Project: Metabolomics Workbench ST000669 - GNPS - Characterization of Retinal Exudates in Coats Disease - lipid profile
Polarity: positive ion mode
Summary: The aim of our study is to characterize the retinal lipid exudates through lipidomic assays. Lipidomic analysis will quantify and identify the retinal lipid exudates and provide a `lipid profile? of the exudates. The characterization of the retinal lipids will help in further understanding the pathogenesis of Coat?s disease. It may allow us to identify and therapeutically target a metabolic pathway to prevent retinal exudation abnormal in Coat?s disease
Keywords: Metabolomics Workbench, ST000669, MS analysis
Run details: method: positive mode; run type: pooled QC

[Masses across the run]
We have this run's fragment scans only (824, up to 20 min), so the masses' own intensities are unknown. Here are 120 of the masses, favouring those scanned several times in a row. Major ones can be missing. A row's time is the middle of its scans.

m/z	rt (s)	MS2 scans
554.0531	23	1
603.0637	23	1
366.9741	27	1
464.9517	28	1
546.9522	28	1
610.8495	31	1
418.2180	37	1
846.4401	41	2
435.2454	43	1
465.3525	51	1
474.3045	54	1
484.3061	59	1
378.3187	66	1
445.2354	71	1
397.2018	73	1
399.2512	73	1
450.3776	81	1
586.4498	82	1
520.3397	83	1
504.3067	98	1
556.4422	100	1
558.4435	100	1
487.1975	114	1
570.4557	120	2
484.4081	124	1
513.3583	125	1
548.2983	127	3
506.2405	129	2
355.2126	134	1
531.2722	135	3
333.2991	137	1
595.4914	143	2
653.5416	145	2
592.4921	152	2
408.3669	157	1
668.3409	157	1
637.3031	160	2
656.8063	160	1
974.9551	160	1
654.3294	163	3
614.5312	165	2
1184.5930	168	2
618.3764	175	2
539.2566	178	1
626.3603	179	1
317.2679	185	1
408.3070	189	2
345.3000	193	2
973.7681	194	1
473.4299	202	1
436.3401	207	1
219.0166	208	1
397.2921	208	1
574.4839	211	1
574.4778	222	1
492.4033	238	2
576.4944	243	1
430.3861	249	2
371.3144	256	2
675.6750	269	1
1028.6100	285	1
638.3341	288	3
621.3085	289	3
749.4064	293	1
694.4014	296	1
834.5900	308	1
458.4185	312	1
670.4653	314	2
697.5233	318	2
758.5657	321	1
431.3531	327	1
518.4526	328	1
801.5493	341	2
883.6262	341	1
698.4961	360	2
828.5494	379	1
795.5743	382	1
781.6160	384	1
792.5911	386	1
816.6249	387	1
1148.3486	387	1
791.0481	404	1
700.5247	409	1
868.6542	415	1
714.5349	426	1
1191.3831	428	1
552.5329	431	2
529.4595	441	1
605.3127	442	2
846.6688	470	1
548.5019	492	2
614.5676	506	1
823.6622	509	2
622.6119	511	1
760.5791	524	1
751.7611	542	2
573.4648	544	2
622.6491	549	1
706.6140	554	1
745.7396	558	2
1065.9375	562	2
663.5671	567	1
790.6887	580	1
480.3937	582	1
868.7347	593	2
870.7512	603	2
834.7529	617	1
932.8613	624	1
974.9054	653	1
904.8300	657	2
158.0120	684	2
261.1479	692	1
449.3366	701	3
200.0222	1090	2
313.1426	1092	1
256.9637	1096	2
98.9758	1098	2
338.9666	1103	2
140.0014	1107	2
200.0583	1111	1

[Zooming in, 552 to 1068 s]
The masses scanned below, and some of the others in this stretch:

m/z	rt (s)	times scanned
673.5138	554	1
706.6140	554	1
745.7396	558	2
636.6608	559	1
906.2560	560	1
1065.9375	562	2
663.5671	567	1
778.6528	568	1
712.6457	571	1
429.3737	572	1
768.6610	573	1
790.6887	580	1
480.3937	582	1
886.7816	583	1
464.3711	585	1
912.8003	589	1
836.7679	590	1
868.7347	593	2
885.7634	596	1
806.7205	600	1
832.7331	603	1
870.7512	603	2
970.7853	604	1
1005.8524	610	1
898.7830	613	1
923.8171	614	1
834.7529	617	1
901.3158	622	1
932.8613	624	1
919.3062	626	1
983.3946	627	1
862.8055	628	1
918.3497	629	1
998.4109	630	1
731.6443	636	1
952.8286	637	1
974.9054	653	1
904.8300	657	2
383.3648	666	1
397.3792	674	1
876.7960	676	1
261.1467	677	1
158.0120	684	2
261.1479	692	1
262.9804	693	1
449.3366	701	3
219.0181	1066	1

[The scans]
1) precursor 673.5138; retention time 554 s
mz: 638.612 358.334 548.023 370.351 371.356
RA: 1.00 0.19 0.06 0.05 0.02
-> Reads as inorganic or metal-containing ion. Estimated probability 0.80.

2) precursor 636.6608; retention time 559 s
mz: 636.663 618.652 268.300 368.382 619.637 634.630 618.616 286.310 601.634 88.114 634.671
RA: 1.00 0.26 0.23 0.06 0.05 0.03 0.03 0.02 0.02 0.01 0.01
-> Tentatively N-[(2S,3R)-3-hydroxyoctadecan-2-yl]tetracosanamide, CCCCCCCCCCCCCCCCCCCCCCCC(=O)NC(C)C(O)CCCCCCCCCCCCCCC or a related isomer (C42H85NO2, [M+H]+). Estimated probability 0.52.
Peak formulas, by exact mass: 268.300 = C18H38N+ | 286.310 = C18H40NO+ | 618.652 = C42H84NO+ (loss of H2O) | 619.637 = C42H83O2+ (loss of NH3) | 636.663 = precursor

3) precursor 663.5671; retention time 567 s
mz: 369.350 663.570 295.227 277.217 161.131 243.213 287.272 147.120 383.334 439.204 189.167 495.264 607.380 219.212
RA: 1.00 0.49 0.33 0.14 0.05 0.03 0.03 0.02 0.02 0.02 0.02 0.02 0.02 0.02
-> C45H75O3+; most likely C45H74O3 as [M+H]+. No structure assigned. Estimated probability 0.99.
Possible structures for C45H74O3 [M+H]+ (probability): CCCCCc1oc(CCCCCCC(=O)OC2CCC3(C)C(=CCC4C3CCC3(C)C(C(C)CCCC(C)C)CCC43)C2)c(C)c1C, p=0.14 | something else, p=0.86
Peak formulas, by exact mass: 161.131 = C12H17+ | 277.217 = C18H29O2+ | 295.227 = C18H31O3+ | 369.350 = C27H45+ | 663.570 = precursor

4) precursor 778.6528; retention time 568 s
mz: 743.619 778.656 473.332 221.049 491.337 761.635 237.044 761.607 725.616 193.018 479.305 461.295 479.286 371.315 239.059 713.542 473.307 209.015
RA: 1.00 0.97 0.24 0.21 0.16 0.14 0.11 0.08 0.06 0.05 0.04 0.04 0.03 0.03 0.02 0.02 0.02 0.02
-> Ion formula probably C47H88NO7+. This spectrum alone may not be enough to confirm it. Estimated probability 0.52.
Peak formulas, by exact mass: 743.619 = C47H83O6+ (loss of H2O + NH3) | 761.635 = C47H85O7+ (loss of NH3) | 778.656 = precursor

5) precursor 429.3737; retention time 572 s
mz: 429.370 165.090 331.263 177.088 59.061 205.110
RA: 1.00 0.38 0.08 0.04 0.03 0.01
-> By mass alone: 59.061 C2H7N2+. Ranked ion formulas (unconfirmed): C29H49O2+, score 0.21. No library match.

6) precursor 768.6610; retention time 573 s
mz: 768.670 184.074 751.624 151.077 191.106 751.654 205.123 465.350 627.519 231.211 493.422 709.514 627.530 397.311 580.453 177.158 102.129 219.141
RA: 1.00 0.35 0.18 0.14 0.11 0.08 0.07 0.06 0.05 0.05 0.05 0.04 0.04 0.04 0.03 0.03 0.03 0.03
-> By mass alone: 102.129 C6H16N+. No confident formula. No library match.

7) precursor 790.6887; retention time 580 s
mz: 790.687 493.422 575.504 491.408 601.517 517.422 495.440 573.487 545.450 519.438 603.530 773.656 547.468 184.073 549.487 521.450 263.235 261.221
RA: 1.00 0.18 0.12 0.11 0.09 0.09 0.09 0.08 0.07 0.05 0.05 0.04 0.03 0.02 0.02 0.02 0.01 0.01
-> Ion formula C49H92NO6+; adduct and structure open. Estimated probability 1.00. Class: Glycerolipids.
Peak formulas, by exact mass: 261.221 = C18H29O+ | 491.408 = C31H55O4+ | 493.422 = C31H57O4+ | 495.440 = C31H59O4+ | 517.422 = C33H57O4+ | 519.438 = C33H59O4+ | 547.468 = C35H63O4+ | 549.487 = C35H65O4+ | 573.487 = C37H65O4+ | 575.504 = C37H67O4+ | 601.517 = C39H69O4+ (loss of C10H23NO2) | 603.530 = C39H71O4+ (loss of C10H21NO2) | 790.687 = precursor

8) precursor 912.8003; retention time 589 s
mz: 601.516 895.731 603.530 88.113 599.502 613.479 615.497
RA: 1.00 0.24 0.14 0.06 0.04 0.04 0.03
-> C58H106NO6+; most likely C58H102O6 as [M+NH4]+. No structure assigned. Estimated probability 0.98. Class: Glycerolipids.
Peak formulas, by exact mass: 599.502 = C39H67O4+ | 601.516 = C39H69O4+ | 603.530 = C39H71O4+ | 613.479 = C39H65O5+

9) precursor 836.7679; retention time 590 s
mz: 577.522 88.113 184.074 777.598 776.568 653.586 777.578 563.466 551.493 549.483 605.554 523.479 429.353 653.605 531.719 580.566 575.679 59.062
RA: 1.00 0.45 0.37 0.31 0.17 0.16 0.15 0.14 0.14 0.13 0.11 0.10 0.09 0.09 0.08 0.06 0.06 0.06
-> By mass alone: 88.113 C5H14N+, 59.062 C2H7N2+. No confident formula. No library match.

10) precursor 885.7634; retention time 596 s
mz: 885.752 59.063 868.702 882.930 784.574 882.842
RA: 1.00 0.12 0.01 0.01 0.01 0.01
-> Ion formula C55H101N2O6+; adduct and structure open. Another ion of the same compound would help confirm this.

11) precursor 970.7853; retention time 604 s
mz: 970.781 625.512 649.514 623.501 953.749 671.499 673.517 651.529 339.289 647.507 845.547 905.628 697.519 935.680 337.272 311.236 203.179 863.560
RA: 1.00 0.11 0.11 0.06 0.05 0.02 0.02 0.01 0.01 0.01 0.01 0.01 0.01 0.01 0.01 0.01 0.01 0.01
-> Ion formula C63H104NO6+; adduct and structure open. Estimated probability 0.99. Class: Glycerolipids.
Peak formulas, by exact mass: 203.179 = C15H23+ | 311.236 = C22H31O+ | 337.272 = C21H37O3+ | 339.289 = C21H39O3+ | 623.501 = C41H67O4+ | 647.507 = C43H67O4+ | 649.514 = C43H69O4+ | 651.529 = C43H71O4+ | 671.499 = C45H67O4+ | 673.517 = C45H69O4+ | 697.519 = C47H69O4+ | 970.781 = precursor

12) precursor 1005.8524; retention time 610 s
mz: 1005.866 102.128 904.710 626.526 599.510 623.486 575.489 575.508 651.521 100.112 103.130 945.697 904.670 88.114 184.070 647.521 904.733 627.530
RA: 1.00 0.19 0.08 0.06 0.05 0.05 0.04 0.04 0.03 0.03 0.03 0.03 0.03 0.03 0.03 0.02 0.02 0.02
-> By mass alone: 102.128 C6H16N+, 100.112 C6H14N+. No confident formula. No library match.

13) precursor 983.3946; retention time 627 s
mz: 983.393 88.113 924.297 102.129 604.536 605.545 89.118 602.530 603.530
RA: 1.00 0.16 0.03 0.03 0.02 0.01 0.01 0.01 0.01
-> By mass alone: 102.129 C6H16N+, 88.113 C5H14N+. No confident formula. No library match.

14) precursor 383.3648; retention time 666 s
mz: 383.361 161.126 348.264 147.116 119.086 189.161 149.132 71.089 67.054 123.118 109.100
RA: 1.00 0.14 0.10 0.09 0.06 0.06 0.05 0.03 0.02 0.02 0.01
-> By mass alone: 149.132 C11H17+, 147.116 C11H15+, 119.086 C9H11+, 67.054 C5H7+. No confident formula. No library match.

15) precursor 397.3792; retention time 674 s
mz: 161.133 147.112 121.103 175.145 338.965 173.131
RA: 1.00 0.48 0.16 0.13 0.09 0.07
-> By mass alone: 161.133 C12H17+. Ranked ion formulas (unconfirmed): C24H49N2O2+, score 0.37. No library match.

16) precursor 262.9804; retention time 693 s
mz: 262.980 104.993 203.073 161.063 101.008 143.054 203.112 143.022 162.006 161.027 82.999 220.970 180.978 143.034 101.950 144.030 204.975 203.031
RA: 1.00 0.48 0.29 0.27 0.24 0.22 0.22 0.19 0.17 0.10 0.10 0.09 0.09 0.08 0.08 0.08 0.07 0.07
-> Precursor loses C2H2O to 220.970. No confident formula. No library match.

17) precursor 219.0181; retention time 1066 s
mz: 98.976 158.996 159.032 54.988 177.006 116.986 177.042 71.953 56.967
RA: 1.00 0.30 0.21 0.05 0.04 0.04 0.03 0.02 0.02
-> Reads as metal adduct ion. Estimated probability 0.66.

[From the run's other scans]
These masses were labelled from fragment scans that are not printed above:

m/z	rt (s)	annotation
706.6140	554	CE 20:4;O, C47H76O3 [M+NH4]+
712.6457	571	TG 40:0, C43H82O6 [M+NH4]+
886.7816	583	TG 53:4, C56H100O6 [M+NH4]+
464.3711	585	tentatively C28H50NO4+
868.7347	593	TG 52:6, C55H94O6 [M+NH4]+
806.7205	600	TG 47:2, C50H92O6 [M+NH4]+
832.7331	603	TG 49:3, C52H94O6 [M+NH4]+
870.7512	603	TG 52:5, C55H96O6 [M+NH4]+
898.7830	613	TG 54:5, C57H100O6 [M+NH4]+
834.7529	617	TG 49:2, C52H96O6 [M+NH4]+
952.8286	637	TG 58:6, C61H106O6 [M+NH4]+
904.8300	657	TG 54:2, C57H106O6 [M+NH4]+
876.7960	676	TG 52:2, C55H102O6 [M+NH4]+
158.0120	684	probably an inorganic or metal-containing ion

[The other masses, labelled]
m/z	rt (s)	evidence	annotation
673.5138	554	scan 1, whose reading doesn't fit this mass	unassigned
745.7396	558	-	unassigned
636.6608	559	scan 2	tentatively N-[(2S,3R)-3-hydroxyoctadecan-2-yl]tetracosanamide or an isomer, C42H85NO2 [M+H]+
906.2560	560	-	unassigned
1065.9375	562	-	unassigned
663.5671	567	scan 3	probably C45H74O3 [M+H]+
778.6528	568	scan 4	tentatively C47H88NO7+
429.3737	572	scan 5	unassigned
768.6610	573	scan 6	unassigned
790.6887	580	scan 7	C49H92NO6+
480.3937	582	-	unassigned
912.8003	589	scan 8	probably C58H102O6 [M+NH4]+
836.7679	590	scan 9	unassigned
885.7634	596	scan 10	probably C55H101N2O6+
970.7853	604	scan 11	C63H104NO6+
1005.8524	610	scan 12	unassigned
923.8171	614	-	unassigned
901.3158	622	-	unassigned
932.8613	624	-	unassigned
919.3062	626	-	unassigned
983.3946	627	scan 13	unassigned
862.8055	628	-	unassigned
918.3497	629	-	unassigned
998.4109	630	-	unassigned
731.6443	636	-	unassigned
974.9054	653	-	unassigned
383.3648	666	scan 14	unassigned
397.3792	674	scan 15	unassigned
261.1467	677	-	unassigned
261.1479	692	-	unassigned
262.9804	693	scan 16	unassigned
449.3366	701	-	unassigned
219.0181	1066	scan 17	probably a metal adduct ion